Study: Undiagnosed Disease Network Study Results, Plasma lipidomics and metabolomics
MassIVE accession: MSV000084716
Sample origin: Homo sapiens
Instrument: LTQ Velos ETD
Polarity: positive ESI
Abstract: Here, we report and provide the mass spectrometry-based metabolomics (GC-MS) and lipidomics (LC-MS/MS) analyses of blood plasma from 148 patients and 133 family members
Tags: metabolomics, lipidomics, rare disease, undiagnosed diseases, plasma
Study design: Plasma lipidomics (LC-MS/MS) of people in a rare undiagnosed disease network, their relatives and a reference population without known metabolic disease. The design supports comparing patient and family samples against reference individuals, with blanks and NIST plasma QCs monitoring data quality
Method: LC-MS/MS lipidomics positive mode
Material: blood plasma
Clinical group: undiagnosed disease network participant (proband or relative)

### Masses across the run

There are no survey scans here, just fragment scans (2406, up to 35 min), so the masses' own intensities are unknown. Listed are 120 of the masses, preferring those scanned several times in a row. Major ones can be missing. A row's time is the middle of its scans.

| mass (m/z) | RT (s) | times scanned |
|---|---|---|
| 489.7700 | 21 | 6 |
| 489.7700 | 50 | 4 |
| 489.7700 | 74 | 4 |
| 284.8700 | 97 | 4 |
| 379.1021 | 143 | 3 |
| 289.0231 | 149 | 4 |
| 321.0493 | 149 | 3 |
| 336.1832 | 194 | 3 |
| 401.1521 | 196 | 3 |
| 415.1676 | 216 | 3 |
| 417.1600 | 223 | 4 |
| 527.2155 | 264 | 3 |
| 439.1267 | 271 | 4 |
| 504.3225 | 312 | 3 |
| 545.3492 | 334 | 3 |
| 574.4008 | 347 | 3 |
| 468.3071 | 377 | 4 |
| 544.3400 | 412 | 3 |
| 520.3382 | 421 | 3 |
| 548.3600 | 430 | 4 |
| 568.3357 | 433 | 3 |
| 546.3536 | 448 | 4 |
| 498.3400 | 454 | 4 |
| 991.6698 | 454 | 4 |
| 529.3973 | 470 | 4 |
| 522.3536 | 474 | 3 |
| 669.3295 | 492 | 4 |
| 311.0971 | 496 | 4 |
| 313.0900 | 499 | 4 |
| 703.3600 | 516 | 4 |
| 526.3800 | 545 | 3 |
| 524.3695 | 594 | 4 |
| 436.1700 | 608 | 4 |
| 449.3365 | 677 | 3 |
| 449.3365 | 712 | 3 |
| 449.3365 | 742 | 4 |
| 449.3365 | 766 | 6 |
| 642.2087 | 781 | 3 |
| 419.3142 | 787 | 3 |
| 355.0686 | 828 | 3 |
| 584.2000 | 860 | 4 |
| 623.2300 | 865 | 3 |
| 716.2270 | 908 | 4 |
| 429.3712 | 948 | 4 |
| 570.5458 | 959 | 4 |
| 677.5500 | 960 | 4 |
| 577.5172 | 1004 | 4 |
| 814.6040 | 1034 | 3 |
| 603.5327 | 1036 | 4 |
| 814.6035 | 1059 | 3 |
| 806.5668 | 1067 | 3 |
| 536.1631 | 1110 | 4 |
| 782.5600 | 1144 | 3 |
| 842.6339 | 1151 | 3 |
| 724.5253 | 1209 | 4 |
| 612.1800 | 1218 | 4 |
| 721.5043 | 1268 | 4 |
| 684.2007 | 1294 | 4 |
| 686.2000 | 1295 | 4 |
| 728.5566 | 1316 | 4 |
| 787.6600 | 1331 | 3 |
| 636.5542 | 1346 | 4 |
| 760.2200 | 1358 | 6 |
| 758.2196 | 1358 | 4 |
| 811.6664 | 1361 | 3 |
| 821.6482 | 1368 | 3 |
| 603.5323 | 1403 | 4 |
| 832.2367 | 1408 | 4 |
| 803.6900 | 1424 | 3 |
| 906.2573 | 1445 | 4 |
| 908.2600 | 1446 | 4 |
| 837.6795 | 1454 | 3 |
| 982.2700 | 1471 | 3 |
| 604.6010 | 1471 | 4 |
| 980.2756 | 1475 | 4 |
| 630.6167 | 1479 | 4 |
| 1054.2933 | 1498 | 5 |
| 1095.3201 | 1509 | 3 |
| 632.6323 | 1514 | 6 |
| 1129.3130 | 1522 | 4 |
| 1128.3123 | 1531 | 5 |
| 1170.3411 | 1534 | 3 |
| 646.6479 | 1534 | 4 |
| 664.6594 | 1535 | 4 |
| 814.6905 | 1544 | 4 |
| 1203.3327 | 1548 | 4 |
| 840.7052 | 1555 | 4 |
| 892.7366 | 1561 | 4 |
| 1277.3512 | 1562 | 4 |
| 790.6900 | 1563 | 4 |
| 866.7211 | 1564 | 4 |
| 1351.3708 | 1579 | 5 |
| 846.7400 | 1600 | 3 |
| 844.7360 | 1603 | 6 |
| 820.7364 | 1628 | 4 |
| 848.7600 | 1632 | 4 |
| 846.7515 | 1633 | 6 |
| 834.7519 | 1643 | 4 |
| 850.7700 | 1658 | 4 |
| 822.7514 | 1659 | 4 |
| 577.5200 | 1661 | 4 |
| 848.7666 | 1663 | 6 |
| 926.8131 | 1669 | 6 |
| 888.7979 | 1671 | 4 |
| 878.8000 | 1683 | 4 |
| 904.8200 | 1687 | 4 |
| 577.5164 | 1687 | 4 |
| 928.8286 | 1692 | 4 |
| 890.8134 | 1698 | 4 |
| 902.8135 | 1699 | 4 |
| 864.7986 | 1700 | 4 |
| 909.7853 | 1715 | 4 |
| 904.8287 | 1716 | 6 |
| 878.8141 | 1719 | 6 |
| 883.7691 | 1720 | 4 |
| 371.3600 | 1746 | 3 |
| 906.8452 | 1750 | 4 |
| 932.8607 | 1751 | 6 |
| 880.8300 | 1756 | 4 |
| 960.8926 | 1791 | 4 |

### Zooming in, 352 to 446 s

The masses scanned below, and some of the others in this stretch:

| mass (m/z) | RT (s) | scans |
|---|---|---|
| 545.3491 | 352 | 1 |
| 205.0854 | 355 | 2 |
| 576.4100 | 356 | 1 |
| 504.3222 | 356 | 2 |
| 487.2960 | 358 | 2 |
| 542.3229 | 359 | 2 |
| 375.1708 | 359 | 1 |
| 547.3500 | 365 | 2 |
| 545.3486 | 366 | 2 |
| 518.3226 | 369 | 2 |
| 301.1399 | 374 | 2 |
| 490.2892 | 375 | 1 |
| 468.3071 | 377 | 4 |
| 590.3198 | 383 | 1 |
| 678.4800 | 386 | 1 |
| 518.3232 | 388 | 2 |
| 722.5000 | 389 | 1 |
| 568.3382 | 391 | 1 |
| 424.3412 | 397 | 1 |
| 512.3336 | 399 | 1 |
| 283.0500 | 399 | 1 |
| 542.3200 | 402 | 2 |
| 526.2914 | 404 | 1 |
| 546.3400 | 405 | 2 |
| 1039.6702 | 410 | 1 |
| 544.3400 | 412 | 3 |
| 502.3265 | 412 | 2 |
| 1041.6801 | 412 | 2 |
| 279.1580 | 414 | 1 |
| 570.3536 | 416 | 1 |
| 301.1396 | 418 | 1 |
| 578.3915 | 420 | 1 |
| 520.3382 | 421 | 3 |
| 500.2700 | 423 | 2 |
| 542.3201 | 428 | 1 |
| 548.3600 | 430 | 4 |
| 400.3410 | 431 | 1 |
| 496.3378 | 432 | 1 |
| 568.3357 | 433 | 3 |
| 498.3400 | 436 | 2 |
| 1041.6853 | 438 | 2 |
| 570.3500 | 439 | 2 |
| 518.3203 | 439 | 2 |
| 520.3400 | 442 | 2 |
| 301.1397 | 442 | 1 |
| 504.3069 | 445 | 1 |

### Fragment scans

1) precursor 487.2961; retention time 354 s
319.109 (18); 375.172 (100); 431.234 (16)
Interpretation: [M+H]+ of C29H43O4P; best candidate, uncertain: CC(C)(C)c1cc2c(c(C(C)(C)C)c1)OP(=O)(O)Oc1c(cc(C(C)(C)C)cc1C(C)(C)C)C2.
Peaks:
  319.109 = C17H20O4P+
  375.172 = C21H28O4P+
  431.234 = C25H36O4P+
Structure candidates for C29H43O4P [M+H]+, most likely first:
  53% CC(C)(C)c1cc2c(c(C(C)(C)C)c1)OP(=O)(O)Oc1c(cc(C(C)(C)C)cc1C(C)(C)C)C2
  4% CC(C)(C)c1ccc2c(C(C)(C)C)c1Cc1c(C(C)(C)C)ccc(c1C(C)(C)C)OP(=O)(O)O2
  4% COP1(=O)Oc2c(cc(C(C)(C)C)cc2C(C)(C)C)-c2cc(C(C)(C)C)cc(C(C)(C)C)c2O1
  4% CC(C)(C)c1cc2c(c(C(C)(C)C)c1)Cc1c(cc(C(C)(C)C)cc1C(C)(C)C)OP(=O)(O)O2
  35% other

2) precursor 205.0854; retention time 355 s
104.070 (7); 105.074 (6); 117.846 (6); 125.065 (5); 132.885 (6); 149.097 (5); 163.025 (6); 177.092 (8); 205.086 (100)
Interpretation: Best ion formula, uncertain: C12H13O3+.

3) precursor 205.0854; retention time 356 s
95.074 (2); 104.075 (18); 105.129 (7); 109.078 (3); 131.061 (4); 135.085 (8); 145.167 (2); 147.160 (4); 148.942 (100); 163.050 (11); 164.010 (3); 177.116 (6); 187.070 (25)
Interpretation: Best ion formula, uncertain: C12H13O3+. This scan alone may not settle the call. Some main peaks are unassigned, so the spectrum may be mixed.

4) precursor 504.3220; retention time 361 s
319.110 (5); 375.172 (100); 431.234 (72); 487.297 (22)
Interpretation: Appears at about the same time as scan 1, and together they fit one molecule, C29H43O4P, as [M+H]+ there and [M+NH4]+ here. The ion is then C29H47NO4P+.
Peaks:
  319.110 = C17H20O4P+
  375.172 = C21H28O4P+
  431.234 = C25H36O4P+
  487.297 = C29H44O4P+
Structure candidates for C29H43O4P [M+NH4]+, most likely first:
  47% CC(C)(C)c1cc2c(c(C(C)(C)C)c1)OP(=O)(O)Oc1c(cc(C(C)(C)C)cc1C(C)(C)C)C2
  53% other

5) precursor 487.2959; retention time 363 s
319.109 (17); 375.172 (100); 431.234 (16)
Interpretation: [M+H]+ of C29H43O4P; best candidate, uncertain: CC(C)(C)c1cc2c(c(C(C)(C)C)c1)OP(=O)(O)Oc1c(cc(C(C)(C)C)cc1C(C)(C)C)C2. Class: Organic phosphoric acids and derivatives.
Peaks:
  319.109 = C17H20O4P+
  375.172 = C21H28O4P+
  431.234 = C25H36O4P+
Structure candidates for C29H43O4P [M+H]+, most likely first:
  54% CC(C)(C)c1cc2c(c(C(C)(C)C)c1)OP(=O)(O)Oc1c(cc(C(C)(C)C)cc1C(C)(C)C)C2
  4% CC(C)(C)c1ccc2c(C(C)(C)C)c1Cc1c(C(C)(C)C)ccc(c1C(C)(C)C)OP(=O)(O)O2
  4% COP1(=O)Oc2c(cc(C(C)(C)C)cc2C(C)(C)C)-c2cc(C(C)(C)C)cc(C(C)(C)C)c2O1
  4% CC(C)(C)c1cc2c(c(C(C)(C)C)c1)Cc1c(cc(C(C)(C)C)cc1C(C)(C)C)OP(=O)(O)O2
  34% other

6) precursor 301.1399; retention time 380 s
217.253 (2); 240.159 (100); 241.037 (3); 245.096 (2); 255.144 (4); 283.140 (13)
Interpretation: Composition C16H22NaO4+; not identified further. This ion alone may not settle the call. Some main peaks are unassigned, so the spectrum may be mixed.

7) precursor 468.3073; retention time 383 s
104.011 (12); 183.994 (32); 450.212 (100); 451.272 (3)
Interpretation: Best ion formula, uncertain: C22H47NO7P+. This scan alone may not settle the call. Some main peaks are unassigned, so the spectrum may be mixed.

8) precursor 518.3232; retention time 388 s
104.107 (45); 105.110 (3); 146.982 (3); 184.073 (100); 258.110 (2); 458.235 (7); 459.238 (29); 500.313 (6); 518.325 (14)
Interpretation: Likely formula C26H48NO7P ([M+H]+, ion C26H49NO7P+).
Peaks:
  104.107 = C5H14NO+
  184.073 = C5H15NO4P+
  500.313 = C26H47NO6P+
  518.325 = C26H49NO7P+ (precursor)

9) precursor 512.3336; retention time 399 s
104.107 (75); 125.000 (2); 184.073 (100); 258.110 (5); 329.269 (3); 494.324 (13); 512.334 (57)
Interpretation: A weak lead: LPC 16:0;O, C24H50NO8P, [M+H]+.
Peaks:
  104.107 = C5H14NO+
  184.073 = C5H15NO4P+
  258.110 = C8H21NO6P+
  494.324 = C24H49NO7P+
  512.334 = C24H51NO8P+ (precursor)

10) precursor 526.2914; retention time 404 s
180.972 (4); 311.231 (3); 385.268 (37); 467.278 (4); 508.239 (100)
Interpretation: Best ion formula, uncertain: C27H45NO7P+. This scan alone may not settle the call. Some main peaks are unassigned, so the spectrum may be mixed.

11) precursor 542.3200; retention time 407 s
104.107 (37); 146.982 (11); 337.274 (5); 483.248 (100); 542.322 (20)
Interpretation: Likely formula C26H50NO7P ([M+Na]+, ion C26H50NNaO7P+). Class: Glycerophospholipids.
Peaks:
  104.107 = C5H14NO+
  146.982 = C2H5NaO4P+
  337.274 = C21H37O3+
  483.248 = C23H41NaO7P+
  542.322 = C26H50NNaO7P+ (precursor)

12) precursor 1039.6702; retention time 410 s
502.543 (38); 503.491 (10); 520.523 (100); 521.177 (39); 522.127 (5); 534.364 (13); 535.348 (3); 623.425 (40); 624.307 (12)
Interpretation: Best ion formula, uncertain: C52H101N2O14P2+. This scan alone may not settle the call. Some main peaks are unassigned, so the spectrum may be mixed.

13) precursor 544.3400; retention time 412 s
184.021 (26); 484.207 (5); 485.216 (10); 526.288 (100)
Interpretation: Composition C28H51NO7P+; not identified further. This scan alone may not settle the call. Some main peaks are unassigned, so the spectrum may be mixed.

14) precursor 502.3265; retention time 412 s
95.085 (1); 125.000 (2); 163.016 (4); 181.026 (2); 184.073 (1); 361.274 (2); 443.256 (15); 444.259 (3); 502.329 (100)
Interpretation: Best ion formula, uncertain: C26H49NO6P+.
Peaks:
  125.000 = C2H6O4P+
  163.016 = C5H8O4P+
  181.026 = C5H10O5P+
  184.073 = C5H15NO4P+
  361.274 = C23H37O3+
  443.256 = C23H40O6P+
  502.329 = C26H49NO6P+ (precursor)

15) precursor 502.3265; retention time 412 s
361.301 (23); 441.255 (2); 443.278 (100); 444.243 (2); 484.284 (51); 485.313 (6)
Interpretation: Likely the lipid LPC O-18:4 (C26H48NO6P, [M+H]+). This scan alone may not settle the call.
Peaks:
  443.278 = C23H42NO5P+•

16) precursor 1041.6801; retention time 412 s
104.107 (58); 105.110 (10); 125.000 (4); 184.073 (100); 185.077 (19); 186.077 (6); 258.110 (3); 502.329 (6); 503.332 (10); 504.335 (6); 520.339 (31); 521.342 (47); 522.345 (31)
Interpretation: Best ion formula, uncertain: C52H101N2O14P2+. What was isolated is the M+2 isotope of that ion.

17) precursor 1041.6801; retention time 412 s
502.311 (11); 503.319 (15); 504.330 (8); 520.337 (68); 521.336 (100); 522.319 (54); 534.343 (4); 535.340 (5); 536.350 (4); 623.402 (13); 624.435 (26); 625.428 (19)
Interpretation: Best ion formula, uncertain: C52H101N2O14P2+. What was isolated is the M+2 isotope of that ion.

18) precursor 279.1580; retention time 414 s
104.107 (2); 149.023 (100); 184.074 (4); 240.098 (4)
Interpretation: Tentatively Dibutyl phthalate, CCCCOC(=O)c1ccccc1C(=O)OCCCC or a related isomer (C16H22O4, [M+H]+). Class: Benzene and substituted derivatives.
Peaks:
  149.023 = C8H5O3+

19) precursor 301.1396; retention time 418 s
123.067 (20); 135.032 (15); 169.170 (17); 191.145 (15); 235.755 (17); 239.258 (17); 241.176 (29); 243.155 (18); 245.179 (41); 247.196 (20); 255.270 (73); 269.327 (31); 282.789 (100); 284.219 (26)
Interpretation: Best ion formula, uncertain: C16H22NaO4+. This scan alone may not settle the call.

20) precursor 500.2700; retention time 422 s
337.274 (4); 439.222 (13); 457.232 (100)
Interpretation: A weak lead: LPE 18:2, C23H44NO7P, [M+Na]+.
Peaks:
  337.274 = C21H37O3+
  439.222 = C21H37NaO6P+
  457.232 = C21H39NaO7P+

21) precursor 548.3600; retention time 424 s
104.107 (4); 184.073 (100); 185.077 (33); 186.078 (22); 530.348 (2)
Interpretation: Best ion formula, uncertain: C28H53NO7P+. What was isolated is the M+2 isotope of that ion.

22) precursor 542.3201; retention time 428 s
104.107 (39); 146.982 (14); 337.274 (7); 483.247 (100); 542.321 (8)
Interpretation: Likely formula C26H50NO7P ([M+Na]+, ion C26H50NNaO7P+). Class: Glycerophospholipids.
Peaks:
  104.107 = C5H14NO+
  146.982 = C2H5NaO4P+
  337.274 = C21H37O3+
  483.247 = C23H41NaO7P+
  542.321 = C26H50NNaO7P+ (precursor)

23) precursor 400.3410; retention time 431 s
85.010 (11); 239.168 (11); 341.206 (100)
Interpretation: Composition C23H46NO4+; not identified further. This scan alone may not settle the call. Some main peaks are unassigned, so the spectrum may be mixed.

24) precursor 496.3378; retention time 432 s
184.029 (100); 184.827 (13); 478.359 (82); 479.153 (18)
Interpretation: Best ion formula, uncertain: C24H51NO7P+. This scan alone may not settle the call. Some main peaks are unassigned, so the spectrum may be mixed.

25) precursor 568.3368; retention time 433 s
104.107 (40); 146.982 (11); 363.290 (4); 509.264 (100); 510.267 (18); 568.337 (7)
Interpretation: Likely formula C28H52NO7P ([M+Na]+, ion C28H52NNaO7P+).
Peaks:
  104.107 = C5H14NO+
  146.982 = C2H5NaO4P+
  363.290 = C23H39O3+
  509.264 = C25H43NaO7P+
  568.337 = C28H52NNaO7P+ (precursor)

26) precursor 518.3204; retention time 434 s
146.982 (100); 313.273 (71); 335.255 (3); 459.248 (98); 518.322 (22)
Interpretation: A weak lead: LPC 16:0, C24H50NO7P, [M+Na]+.
Peaks:
  146.982 = C2H5NaO4P+
  313.273 = C19H37O3+
  459.248 = C21H41NaO7P+
  518.322 = C24H50NNaO7P+ (precursor)

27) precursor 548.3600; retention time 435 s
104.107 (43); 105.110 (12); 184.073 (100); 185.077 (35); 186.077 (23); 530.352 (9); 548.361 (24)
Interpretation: A weak lead: LPC 20:3, C28H52NO7P, [M+H]+. What was isolated is the M+2 isotope of that ion.

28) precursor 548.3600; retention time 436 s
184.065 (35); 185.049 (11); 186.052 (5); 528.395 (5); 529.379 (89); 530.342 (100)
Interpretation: Composition C28H53NO7P+; not identified further. What was isolated is the M+2 isotope of that ion.

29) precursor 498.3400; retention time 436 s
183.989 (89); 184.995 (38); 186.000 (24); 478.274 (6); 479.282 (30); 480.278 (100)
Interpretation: Best ion formula, uncertain: C27H48NO7+. This scan alone may not settle the call. Some main peaks are unassigned, so the spectrum may be mixed.

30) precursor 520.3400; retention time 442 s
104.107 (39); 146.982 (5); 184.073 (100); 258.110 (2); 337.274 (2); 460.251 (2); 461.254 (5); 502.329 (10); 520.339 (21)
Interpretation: Likely formula C26H50NO7P ([M+H]+, ion C26H51NO7P+).
Peaks:
  104.107 = C5H14NO+
  184.073 = C5H15NO4P+
  502.329 = C26H49NO6P+
  520.339 = C26H51NO7P+ (precursor)

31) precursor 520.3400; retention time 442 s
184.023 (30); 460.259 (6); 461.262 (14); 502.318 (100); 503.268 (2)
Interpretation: Best ion formula, uncertain: C26H51NO7P+. This scan alone may not settle the call. Some main peaks are unassigned, so the spectrum may be mixed.

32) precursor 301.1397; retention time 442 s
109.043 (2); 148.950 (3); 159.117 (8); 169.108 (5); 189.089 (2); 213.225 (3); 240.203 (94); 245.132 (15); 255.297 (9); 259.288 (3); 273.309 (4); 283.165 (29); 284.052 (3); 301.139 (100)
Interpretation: Composition C16H22NaO4+; not identified further. This ion alone may not settle the call.

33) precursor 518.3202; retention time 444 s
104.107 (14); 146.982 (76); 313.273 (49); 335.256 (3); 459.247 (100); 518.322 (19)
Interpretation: A weak lead: LPC 16:0, C24H50NO7P, [M+Na]+.
Peaks:
  104.107 = C5H14NO+
  146.982 = C2H5NaO4P+
  313.273 = C19H37O3+
  459.247 = C21H41NaO7P+
  518.322 = C24H50NNaO7P+ (precursor)

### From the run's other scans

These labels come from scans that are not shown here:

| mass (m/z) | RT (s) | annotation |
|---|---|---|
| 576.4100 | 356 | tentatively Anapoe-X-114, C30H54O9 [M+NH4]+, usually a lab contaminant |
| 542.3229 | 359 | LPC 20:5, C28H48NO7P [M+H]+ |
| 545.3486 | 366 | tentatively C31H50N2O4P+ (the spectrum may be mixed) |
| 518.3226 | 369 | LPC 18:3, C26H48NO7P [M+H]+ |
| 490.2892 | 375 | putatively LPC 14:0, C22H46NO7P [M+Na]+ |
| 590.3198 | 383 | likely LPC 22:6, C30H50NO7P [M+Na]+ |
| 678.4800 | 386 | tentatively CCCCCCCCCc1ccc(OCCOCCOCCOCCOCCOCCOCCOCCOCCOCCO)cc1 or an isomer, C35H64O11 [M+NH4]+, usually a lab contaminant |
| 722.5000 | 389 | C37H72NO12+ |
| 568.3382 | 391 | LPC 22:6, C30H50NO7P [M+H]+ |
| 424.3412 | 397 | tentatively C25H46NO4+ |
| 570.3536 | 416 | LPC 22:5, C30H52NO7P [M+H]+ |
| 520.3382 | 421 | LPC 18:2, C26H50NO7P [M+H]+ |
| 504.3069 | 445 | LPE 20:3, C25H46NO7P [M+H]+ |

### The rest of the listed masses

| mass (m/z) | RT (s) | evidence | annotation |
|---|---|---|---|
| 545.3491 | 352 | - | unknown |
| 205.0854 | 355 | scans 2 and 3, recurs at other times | tentatively C12H13O3+ (perhaps background, or a peak's tail) |
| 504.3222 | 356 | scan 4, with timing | probably [M+NH4]+ of the molecule that gives 487.2960 (C29H43O4P), usually a lab contaminant |
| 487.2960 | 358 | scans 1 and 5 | tentatively CC(C)(C)c1cc2c(c(C(C)(C)C)c1)OP(=O)(O)Oc1c(cc(C(C)(C)C)cc1C(C)(C)C)C2, C29H43O4P [M+H]+, usually a lab contaminant |
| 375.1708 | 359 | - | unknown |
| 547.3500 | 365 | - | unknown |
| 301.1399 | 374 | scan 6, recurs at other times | probably C16H22NaO4+ (the spectrum may be mixed) (perhaps background, or a peak's tail) |
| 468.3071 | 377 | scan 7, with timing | probably [M+H]+ of the molecule that gives 490.2892 (putatively LPC 14:0) |
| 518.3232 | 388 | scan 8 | probably C26H48NO7P [M+H]+ |
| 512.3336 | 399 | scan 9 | tentatively LPC 16:0;O, C24H50NO8P [M+H]+ |
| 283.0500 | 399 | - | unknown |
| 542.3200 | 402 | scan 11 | probably C26H50NO7P [M+Na]+ |
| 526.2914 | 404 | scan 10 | tentatively C27H45NO7P+ (the spectrum may be mixed) |
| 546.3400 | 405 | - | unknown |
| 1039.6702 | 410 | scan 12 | tentatively C52H101N2O14P2+ (the spectrum may be mixed) |
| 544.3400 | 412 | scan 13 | probably C28H51NO7P+ (the spectrum may be mixed) |
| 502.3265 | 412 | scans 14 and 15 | likely LPC O-18:4, C26H48NO6P [M+H]+ |
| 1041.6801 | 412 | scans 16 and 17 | perhaps an isotope peak of C52H101N2O14P2+ |
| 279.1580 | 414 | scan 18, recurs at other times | tentatively Dibutyl phthalate or an isomer, C16H22O4 [M+H]+, usually a lab contaminant (perhaps background, or a peak's tail) |
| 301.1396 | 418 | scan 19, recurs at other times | tentatively C16H22NaO4+ (perhaps background, or a peak's tail) |
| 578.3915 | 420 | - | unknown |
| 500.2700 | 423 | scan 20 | tentatively LPE 18:2, C23H44NO7P [M+Na]+ |
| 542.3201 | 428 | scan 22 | probably C26H50NO7P [M+Na]+ |
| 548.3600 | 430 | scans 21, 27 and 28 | perhaps an isotope peak of C28H53NO7P+ |
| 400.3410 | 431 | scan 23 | probably C23H46NO4+ (the spectrum may be mixed) |
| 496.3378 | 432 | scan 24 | tentatively C24H51NO7P+ (the spectrum may be mixed) |
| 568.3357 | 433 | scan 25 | probably C28H52NO7P [M+Na]+ |
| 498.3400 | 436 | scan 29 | tentatively C27H48NO7+ (the spectrum may be mixed) |
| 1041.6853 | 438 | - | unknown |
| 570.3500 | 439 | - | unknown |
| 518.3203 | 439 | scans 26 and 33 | tentatively LPC 16:0, C24H50NO7P [M+Na]+ |
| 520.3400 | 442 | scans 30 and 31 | probably C26H50NO7P [M+H]+ |
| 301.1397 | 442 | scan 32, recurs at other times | probably C16H22NaO4+ (perhaps background, or a peak's tail) |

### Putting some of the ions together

- At 358 s, 2 masses probably come from one molecule, tentatively CC(C)(C)c1cc2c(c(C(C)(C)C)c1)OP(=O)(O)Oc1c(cc(C(C)(C)C)cc1C(C)(C)C)C2 (C29H43O4P), usually a lab contaminant: 487.2960 [M+H]+ and 504.3222 [M+NH4]+.
- At 375 s, 2 masses probably come from one molecule, putatively LPC 14:0 (C22H46NO7P): 490.2892 [M+Na]+ and 468.3071 [M+H]+.